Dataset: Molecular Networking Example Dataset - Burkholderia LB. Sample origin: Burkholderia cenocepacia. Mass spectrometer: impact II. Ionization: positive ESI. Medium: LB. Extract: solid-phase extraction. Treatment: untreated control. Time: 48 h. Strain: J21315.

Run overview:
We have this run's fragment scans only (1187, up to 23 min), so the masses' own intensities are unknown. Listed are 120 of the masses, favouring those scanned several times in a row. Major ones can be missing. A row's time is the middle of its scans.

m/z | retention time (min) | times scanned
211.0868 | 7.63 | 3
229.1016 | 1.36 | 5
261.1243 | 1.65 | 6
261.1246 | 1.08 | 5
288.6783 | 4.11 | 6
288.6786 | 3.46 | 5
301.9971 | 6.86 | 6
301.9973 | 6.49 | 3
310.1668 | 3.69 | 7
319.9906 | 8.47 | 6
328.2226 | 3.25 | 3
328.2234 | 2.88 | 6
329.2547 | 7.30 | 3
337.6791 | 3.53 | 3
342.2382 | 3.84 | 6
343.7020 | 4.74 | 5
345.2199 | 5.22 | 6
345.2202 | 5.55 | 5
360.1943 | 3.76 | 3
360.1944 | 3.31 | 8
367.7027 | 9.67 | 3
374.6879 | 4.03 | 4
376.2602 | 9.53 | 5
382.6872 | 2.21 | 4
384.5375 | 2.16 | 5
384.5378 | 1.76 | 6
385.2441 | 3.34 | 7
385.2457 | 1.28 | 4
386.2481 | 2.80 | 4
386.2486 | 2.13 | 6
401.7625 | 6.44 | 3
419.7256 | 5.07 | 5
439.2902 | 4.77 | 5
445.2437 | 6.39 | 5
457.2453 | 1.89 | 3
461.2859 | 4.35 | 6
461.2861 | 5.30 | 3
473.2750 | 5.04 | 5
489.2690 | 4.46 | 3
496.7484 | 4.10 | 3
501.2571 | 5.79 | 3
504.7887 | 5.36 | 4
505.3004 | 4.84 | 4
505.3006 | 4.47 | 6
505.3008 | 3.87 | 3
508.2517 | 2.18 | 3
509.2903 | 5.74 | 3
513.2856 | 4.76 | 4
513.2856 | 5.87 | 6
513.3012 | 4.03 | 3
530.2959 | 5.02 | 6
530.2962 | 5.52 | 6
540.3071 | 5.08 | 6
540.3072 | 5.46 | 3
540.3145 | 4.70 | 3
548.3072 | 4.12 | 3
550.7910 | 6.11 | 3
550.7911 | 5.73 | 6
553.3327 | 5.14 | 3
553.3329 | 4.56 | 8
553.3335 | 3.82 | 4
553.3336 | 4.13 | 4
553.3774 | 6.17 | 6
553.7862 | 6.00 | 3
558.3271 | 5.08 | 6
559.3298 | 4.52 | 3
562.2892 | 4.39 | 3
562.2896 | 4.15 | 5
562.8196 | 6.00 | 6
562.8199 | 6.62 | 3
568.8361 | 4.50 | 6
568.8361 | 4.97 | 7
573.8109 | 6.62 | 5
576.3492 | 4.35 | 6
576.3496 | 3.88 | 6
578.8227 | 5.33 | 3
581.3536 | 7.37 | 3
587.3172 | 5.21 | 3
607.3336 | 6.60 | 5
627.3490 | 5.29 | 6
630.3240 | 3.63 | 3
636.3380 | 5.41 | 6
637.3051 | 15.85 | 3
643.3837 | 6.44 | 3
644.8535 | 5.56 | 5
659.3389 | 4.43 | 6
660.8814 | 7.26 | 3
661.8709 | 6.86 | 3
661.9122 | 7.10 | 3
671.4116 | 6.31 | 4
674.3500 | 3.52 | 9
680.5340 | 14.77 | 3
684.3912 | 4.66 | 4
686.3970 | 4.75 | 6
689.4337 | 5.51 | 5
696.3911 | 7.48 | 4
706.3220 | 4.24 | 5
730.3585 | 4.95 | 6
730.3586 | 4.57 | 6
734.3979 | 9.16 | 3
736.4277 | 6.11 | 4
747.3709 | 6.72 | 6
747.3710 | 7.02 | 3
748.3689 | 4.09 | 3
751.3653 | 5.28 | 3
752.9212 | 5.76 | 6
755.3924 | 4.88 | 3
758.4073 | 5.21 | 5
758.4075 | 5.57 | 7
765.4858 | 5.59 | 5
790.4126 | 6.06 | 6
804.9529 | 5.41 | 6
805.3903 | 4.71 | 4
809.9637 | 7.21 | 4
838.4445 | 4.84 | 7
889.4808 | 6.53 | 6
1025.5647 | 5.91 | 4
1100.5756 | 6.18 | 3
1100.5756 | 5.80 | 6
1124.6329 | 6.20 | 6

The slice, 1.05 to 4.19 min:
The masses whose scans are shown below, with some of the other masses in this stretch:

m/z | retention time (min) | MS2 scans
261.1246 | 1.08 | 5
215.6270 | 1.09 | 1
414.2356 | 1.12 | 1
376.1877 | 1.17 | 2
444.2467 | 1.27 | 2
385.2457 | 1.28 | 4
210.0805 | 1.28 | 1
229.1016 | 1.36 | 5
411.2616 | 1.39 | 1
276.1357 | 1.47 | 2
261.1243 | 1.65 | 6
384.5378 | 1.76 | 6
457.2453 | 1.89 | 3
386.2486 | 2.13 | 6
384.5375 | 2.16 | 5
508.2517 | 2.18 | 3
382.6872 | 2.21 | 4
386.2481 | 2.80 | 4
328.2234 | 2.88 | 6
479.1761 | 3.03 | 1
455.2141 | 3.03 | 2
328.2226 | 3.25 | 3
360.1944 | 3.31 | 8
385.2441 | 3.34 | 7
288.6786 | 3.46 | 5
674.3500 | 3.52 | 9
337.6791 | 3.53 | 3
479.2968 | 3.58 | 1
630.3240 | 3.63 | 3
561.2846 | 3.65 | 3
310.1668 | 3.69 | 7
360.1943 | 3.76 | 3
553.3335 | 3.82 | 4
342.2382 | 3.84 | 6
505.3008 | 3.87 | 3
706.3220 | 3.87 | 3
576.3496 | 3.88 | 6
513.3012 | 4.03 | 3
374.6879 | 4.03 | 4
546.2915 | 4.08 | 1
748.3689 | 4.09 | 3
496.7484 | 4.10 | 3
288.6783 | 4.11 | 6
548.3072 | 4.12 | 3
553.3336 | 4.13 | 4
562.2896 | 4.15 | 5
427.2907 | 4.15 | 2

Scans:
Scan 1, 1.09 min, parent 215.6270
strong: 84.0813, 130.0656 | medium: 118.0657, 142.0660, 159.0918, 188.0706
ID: No annotation.

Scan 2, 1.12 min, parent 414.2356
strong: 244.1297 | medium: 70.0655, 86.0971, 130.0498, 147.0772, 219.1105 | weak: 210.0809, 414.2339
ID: Likely formula C18H31N5O6 ([M+H]+, ion C18H32N5O6+). (p = 0.97). Class: Polypeptides.
Ranked candidates for C18H31N5O6 [M+H]+:
CC(C)CC(NC(=O)CN)C(=O)N1CCCC1C(=O)NC(CCC(N)=O)C(=O)O (in silico) 0.06
CCC(C)C(NC(=O)CN)C(=O)N1CCCC1C(=O)NC(CCC(N)=O)C(=O)O (in silico) 0.05
something else 0.89
Peak formulas, by exact mass:
70.0655 C4H8N+
86.0971 C5H12N+
130.0498 C5H8NO3+
147.0772 C5H11N2O3+
244.1297 C10H18N3O4+
414.2339 C18H32N5O6+ (precursor)

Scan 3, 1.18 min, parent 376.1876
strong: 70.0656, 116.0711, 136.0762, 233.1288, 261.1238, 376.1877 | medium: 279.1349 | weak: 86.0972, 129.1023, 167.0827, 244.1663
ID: Likely formula C19H25N3O5 ([M+H]+, ion C19H26N3O5+). (p = 0.99).
Ranked candidates for C19H25N3O5 [M+H]+:
Pro-Tyr-Pro, O=C(NC(Cc1ccc(O)cc1)C(=O)N1CCCC1C(=O)O)C1CCCN1 0.46
Tyr-Pro-Pro, NC(Cc1ccc(O)cc1)C(=O)N1CCCC1C(=O)N1CCCC1C(=O)O 0.06
something else 0.48
Peak formulas, by exact mass:
70.0656 C4H8N+
86.0972 C5H12N+
116.0711 C5H10NO2+
129.1023 C6H13N2O+
136.0762 C8H10NO+
167.0827 C8H11N2O2+
233.1288 C13H17N2O2+
244.1663 C11H22N3O3+
261.1238 C14H17N2O3+
279.1349 C14H19N2O4+
376.1877 C19H26N3O5+ (precursor)

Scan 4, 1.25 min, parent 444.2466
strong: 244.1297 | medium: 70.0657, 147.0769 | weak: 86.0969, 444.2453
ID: Likely formula C19H33N5O7 ([M+H]+, ion C19H34N5O7+). (p = 1.00).
Ranked candidates for C19H33N5O7 [M+H]+:
CCC(C)C(NC(=O)C(N)CO)C(=O)N1CCCC1C(=O)NC(CCC(N)=O)C(=O)O (in silico) 0.05
CC(C)CC(N)C(=O)NC(CO)C(=O)N1CCCC1C(=O)NC(CCC(N)=O)C(=O)O (in silico) 0.05
CCC(C)C(N)C(=O)NC(CO)C(=O)N1CCCC1C(=O)NC(CCC(N)=O)C(=O)O (in silico) 0.03
something else 0.87
Peak formulas, by exact mass:
70.0657 C4H8N+
86.0969 C5H12N+
147.0769 C5H11N2O3+
244.1297 C10H18N3O4+
444.2453 C19H34N5O7+ (precursor)

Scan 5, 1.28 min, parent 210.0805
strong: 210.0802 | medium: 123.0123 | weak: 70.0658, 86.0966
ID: [M+H]+ of C7H15NO4S: 3[N-Morpholino]propane sulfonic acid, O=S(=O)(O)CCCN1CCOCC1. (p = 0.96).
Ranked candidates for C7H15NO4S [M+H]+:
3[N-Morpholino]propane sulfonic acid, O=S(=O)(O)CCCN1CCOCC1 0.96
something else 0.04
Peak formulas, by exact mass:
70.0658 C4H8N+
86.0966 C5H12N+
123.0123 C3H7O3S+
210.0802 C7H16NO4S+ (precursor)

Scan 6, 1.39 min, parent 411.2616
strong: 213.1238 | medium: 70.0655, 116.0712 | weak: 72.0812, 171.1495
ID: Likely CC(C)C(N)C(=O)NC(C(=O)N1CCCC1C(=O)N1CCCC1C(=O)O)C(C)C or a close isomer (C20H34N4O5, [M+H]+). (p = 0.76). Class: Polypeptides.
Peak formulas, by exact mass:
70.0655 C4H8N+
72.0812 C4H10N+
116.0712 C5H10NO2+
171.1495 C9H19N2O+
213.1238 C10H17N2O3+

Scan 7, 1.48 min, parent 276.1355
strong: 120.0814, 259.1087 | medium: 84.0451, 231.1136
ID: The ion is C14H18N3O3+. (p = 1.00). Class: Carboxylic acids and derivatives.
Peak formulas, by exact mass:
84.0451 C4H6NO+
120.0814 C8H10N+
231.1136 C13H15N2O2+
259.1087 C14H15N2O3+

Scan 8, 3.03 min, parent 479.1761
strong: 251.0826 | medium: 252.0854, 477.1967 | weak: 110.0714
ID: Best ion formula, uncertain: C20H32N4NaO4S2+. (p = 0.85).
Peak formulas, by exact mass:
110.0714 C5H8N3+

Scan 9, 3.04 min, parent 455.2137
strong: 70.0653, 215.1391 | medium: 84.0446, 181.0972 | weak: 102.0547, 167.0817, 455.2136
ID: Likely formula C20H30N4O8 ([M+H]+, ion C20H31N4O8+). (p = 0.94).
Ranked candidates for C20H30N4O8 [M+H]+:
CC(C)C(NC(=O)C1CCCN1C(=O)C(CCC(=O)O)NC(=O)C1CCC(=O)N1)C(=O)O (in silico) 0.20
something else 0.80
Peak formulas, by exact mass:
70.0653 C4H8N+
84.0446 C4H6NO+
102.0547 C4H8NO2+
167.0817 C8H11N2O2+
181.0972 C9H13N2O2+
215.1391 C10H19N2O3+
455.2136 C20H31N4O8+ (precursor)

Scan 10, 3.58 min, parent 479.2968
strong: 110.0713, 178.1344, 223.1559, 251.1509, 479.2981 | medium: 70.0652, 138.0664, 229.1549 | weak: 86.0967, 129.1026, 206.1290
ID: The ion is C23H39N6O5+. (p = 1.00). Class: Polypeptides.
Peak formulas, by exact mass:
70.0652 C4H8N+
86.0967 C5H12N+
110.0713 C5H8N3+
129.1026 C6H13N2O+
138.0664 C6H8N3O+
178.1344 C10H16N3+
206.1290 C11H16N3O+
229.1549 C11H21N2O3+
251.1509 C12H19N4O2+
479.2981 C23H39N6O5+ (precursor)

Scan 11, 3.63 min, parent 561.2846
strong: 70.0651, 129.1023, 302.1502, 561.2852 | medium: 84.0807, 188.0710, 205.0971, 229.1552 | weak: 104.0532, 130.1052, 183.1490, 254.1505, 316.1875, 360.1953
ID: Likely formula C27H40N6O5S ([M+H]+, ion C27H41N6O5S+). (p = 0.95).
Ranked candidates for C27H40N6O5S [M+H]+:
CSCCC(N)C(=O)NC(CCCCN)C(=O)N1CCCC1C(=O)NC(Cc1c[nH]c2ccccc12)C(=O)O (in silico) 0.20
something else 0.80
Peak formulas, by exact mass:
70.0651 C4H8N+
84.0807 C5H10N+
104.0532 C4H10NS+
129.1023 C6H13N2O+
183.1490 C10H19N2O+
188.0710 C11H10NO2+
205.0971 C11H13N2O2+
229.1552 C11H21N2O3+
561.2852 C27H41N6O5S+ (precursor)

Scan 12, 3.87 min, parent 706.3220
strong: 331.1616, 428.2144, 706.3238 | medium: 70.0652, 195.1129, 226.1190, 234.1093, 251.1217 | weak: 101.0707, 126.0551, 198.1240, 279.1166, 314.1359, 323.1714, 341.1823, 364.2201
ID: Likely formula C32H47N7O9S ([M+H]+, ion C32H48N7O9S+). (p = 0.94). Class: Polypeptides.
Ranked candidates for C32H47N7O9S [M+H]+:
CSCCC(N)C(=O)NC(Cc1ccccc1)C(=O)N1CCCC1C(=O)N1CCCC1C(=O)NC(CCC(N)=O)C(=O)NC(CO)C(=O)O (in silico) 0.19
something else 0.81
Peak formulas, by exact mass:
70.0652 C4H8N+
101.0707 C4H9N2O+
126.0551 C6H8NO2+
195.1129 C10H15N2O2+
198.1240 C9H16N3O2+
226.1190 C10H16N3O3+
706.3238 C32H48N7O9S+ (precursor)

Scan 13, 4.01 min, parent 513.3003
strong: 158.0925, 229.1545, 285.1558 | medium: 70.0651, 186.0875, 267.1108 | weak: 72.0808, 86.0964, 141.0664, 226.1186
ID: Likely formula C23H40N6O7 ([M+H]+, ion C23H41N6O7+). (p = 0.93).
Ranked candidates for C23H40N6O7 [M+H]+:
CCC(C)C(NC(=O)C1CCCN1C(=O)C(NC(=O)C(C)NC(=O)C(N)CC(N)=O)C(C)C)C(=O)O (in silico) 0.10
CC(C)CC(NC(=O)C1CCCN1C(=O)C(NC(=O)C(C)NC(=O)C(N)CC(N)=O)C(C)C)C(=O)O (in silico) 0.04
something else 0.86
Peak formulas, by exact mass:
70.0651 C4H8N+
72.0808 C4H10N+
86.0964 C5H12N+
141.0664 C6H9N2O2+
158.0925 C6H12N3O2+
186.0875 C7H12N3O3+
226.1186 C10H16N3O3+
229.1545 C11H21N2O3+
285.1558 C12H21N4O4+

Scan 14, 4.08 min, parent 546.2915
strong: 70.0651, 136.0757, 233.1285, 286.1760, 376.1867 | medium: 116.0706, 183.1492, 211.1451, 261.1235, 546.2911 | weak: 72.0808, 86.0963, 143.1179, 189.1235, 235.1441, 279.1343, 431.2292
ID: Likely formula C27H39N5O7 ([M+H]+, ion C27H40N5O7+). (p = 1.00). Class: Polypeptides.
Peak formulas, by exact mass:
70.0651 C4H8N+
72.0808 C4H10N+
86.0963 C5H12N+
116.0706 C5H10NO2+
136.0757 C8H10NO+
143.1179 C7H15N2O+
183.1492 C10H19N2O+
189.1235 C8H17N2O3+
211.1451 C11H19N2O2+
233.1285 C13H17N2O2+
235.1441 C13H19N2O2+
261.1235 C14H17N2O3+
286.1760 C13H24N3O4+
431.2292 C22H31N4O5+
546.2911 C27H40N5O7+ (precursor)

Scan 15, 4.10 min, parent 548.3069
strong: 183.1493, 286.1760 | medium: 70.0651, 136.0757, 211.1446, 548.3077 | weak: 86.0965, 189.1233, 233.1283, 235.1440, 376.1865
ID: Likely formula C27H41N5O7 ([M+H]+, ion C27H42N5O7+). (p = 0.98). Class: Polypeptides.
Ranked candidates for C27H41N5O7 [M+H]+:
CC(C)CC(NC(=O)C1CCCN1C(=O)C(NC(=O)C(N)Cc1ccc(O)cc1)C(C)C)C(=O)NCC(=O)O (in silico) 0.07
CCC(C)C(NC(=O)C1CCCN1C(=O)C(NC(=O)C(N)Cc1ccc(O)cc1)C(C)C)C(=O)NCC(=O)O (in silico) 0.04
something else 0.89
Peak formulas, by exact mass:
70.0651 C4H8N+
86.0965 C5H12N+
136.0757 C8H10NO+
183.1493 C10H19N2O+
189.1233 C8H17N2O3+
211.1446 C11H19N2O2+
233.1283 C13H17N2O2+
235.1440 C13H19N2O2+
286.1760 C13H24N3O4+
548.3077 C27H42N5O7+ (precursor)

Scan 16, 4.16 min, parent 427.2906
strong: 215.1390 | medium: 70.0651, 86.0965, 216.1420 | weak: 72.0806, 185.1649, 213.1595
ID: Likely formula C21H38N4O5 ([M+H]+, ion C21H39N4O5+). (p = 0.99). Class: Polypeptides.
Ranked candidates for C21H38N4O5 [M+H]+:
CC(C)CC(NC(=O)C(N)C(C)C)C(=O)N1CCCC1C(=O)NC(C(=O)O)C(C)C 0.15
CCC(C)C(NC(=O)C(N)C(C)C)C(=O)N1CCCC1C(=O)NC(C(=O)O)C(C)C (in silico) 0.07
something else 0.78
Peak formulas, by exact mass:
70.0651 C4H8N+
72.0806 C4H10N+
86.0965 C5H12N+
185.1649 C10H21N2O+
213.1595 C11H21N2O2+
215.1390 C10H19N2O3+

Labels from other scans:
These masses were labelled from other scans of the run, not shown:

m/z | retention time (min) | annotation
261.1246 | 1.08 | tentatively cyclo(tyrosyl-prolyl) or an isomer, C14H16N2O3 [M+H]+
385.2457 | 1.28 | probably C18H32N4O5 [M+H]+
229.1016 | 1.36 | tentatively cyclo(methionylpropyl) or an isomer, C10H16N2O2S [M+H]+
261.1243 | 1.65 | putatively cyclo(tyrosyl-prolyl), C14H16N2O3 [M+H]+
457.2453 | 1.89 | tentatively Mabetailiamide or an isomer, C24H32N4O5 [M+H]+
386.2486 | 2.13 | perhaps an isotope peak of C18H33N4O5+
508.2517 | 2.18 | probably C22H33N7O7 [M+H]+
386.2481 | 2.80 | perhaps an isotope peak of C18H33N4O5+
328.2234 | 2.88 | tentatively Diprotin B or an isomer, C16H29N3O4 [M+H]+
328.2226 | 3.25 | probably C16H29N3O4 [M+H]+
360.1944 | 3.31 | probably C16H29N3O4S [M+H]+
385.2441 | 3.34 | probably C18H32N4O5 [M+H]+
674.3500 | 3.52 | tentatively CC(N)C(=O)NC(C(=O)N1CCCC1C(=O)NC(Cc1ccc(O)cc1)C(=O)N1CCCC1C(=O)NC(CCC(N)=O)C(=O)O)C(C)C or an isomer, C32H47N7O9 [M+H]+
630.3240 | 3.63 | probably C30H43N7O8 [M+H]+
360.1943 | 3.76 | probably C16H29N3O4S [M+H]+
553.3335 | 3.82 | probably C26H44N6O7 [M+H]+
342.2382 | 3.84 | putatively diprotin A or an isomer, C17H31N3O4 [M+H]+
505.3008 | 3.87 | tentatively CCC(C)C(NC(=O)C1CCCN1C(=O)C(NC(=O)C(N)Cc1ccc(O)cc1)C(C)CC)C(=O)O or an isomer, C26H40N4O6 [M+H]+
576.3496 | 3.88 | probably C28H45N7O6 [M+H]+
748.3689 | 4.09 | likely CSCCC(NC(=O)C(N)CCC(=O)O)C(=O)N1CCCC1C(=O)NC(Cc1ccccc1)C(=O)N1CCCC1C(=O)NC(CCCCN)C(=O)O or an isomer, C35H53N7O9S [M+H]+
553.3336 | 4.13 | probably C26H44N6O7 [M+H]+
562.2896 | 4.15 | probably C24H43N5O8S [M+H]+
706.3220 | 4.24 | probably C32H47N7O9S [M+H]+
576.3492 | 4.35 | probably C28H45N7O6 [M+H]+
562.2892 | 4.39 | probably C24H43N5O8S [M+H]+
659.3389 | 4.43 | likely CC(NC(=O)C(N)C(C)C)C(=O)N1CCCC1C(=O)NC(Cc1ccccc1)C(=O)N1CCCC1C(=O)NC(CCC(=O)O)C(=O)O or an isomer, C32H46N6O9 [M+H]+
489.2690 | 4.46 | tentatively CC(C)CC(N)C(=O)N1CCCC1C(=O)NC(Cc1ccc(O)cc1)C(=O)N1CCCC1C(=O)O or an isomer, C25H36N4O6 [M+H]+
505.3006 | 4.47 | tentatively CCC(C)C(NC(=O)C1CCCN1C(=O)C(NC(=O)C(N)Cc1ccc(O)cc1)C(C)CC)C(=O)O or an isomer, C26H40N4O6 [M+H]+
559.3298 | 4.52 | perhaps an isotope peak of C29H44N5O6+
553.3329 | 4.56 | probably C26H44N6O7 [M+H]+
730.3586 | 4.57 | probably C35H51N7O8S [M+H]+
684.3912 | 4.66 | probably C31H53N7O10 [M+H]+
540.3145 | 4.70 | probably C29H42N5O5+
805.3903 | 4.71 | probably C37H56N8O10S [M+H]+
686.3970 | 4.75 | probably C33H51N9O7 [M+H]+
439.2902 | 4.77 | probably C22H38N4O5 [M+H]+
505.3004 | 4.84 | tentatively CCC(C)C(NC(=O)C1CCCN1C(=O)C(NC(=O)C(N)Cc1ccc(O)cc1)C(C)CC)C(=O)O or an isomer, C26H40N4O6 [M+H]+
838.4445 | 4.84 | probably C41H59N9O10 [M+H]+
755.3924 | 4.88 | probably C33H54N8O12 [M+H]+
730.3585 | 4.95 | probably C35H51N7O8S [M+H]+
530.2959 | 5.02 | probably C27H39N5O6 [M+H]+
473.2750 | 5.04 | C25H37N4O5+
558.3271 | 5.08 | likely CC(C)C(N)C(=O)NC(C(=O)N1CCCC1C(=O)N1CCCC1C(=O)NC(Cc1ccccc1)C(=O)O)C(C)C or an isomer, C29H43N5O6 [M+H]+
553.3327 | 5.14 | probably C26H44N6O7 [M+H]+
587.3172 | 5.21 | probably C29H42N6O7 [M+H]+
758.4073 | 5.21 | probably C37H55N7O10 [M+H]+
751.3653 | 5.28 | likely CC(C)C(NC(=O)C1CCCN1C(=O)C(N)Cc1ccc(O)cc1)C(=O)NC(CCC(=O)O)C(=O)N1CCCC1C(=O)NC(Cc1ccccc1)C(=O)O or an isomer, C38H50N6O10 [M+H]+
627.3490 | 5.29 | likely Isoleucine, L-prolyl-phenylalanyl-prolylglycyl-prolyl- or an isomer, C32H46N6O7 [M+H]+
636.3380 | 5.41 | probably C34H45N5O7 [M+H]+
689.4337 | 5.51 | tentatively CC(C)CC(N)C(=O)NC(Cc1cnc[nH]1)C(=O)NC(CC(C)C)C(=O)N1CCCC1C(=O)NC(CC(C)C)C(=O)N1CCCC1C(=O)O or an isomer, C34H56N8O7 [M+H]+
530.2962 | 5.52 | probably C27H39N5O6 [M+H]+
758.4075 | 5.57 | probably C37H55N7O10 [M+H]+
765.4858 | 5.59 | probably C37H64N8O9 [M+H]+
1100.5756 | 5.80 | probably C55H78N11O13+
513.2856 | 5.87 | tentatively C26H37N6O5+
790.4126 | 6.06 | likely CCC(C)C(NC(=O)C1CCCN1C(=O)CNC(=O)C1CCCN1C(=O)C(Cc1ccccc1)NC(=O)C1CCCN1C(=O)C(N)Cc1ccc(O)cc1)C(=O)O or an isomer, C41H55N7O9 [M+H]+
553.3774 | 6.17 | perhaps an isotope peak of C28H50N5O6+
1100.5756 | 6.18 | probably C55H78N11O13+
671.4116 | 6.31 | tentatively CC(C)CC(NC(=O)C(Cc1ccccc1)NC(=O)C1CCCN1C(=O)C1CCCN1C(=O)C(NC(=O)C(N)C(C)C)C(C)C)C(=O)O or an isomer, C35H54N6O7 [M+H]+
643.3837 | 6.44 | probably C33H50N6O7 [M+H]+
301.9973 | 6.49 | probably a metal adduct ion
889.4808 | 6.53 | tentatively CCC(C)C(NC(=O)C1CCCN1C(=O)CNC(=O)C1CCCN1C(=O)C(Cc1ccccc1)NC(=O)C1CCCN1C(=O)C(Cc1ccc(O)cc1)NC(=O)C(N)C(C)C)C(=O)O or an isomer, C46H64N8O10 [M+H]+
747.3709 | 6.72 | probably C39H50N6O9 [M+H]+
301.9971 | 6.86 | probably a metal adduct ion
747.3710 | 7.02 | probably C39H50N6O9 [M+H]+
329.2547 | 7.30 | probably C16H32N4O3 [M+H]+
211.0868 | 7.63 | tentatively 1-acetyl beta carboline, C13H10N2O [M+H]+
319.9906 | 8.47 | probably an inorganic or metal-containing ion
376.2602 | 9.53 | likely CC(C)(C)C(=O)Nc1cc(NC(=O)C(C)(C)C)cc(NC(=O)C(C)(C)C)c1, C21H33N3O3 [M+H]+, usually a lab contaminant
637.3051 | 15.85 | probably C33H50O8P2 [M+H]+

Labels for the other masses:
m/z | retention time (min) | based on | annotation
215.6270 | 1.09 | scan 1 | unassigned
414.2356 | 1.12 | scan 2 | probably C18H31N5O6 [M+H]+
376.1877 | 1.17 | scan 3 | probably C19H25N3O5 [M+H]+
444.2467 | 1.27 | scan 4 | probably C19H33N5O7 [M+H]+
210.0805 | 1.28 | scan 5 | 3[N-Morpholino]propane sulfonic acid, C7H15NO4S [M+H]+, usually a lab contaminant
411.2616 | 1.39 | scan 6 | likely CC(C)C(N)C(=O)NC(C(=O)N1CCCC1C(=O)N1CCCC1C(=O)O)C(C)C or an isomer, C20H34N4O5 [M+H]+
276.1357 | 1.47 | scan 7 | C14H18N3O3+
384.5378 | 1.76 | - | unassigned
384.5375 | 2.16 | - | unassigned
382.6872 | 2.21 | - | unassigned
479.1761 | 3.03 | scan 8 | tentatively C20H32N4NaO4S2+
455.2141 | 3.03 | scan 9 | probably C20H30N4O8 [M+H]+
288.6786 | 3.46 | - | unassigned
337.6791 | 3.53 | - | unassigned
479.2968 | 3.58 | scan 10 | C23H39N6O5+
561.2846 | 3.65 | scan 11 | probably C27H40N6O5S [M+H]+
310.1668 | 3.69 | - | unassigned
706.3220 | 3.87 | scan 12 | probably C32H47N7O9S [M+H]+
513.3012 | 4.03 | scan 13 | probably C23H40N6O7 [M+H]+
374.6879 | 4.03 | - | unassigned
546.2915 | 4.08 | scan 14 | probably C27H39N5O7 [M+H]+
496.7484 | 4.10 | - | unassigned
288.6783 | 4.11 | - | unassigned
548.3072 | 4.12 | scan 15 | probably C27H41N5O7 [M+H]+
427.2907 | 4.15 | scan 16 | probably C21H38N4O5 [M+H]+
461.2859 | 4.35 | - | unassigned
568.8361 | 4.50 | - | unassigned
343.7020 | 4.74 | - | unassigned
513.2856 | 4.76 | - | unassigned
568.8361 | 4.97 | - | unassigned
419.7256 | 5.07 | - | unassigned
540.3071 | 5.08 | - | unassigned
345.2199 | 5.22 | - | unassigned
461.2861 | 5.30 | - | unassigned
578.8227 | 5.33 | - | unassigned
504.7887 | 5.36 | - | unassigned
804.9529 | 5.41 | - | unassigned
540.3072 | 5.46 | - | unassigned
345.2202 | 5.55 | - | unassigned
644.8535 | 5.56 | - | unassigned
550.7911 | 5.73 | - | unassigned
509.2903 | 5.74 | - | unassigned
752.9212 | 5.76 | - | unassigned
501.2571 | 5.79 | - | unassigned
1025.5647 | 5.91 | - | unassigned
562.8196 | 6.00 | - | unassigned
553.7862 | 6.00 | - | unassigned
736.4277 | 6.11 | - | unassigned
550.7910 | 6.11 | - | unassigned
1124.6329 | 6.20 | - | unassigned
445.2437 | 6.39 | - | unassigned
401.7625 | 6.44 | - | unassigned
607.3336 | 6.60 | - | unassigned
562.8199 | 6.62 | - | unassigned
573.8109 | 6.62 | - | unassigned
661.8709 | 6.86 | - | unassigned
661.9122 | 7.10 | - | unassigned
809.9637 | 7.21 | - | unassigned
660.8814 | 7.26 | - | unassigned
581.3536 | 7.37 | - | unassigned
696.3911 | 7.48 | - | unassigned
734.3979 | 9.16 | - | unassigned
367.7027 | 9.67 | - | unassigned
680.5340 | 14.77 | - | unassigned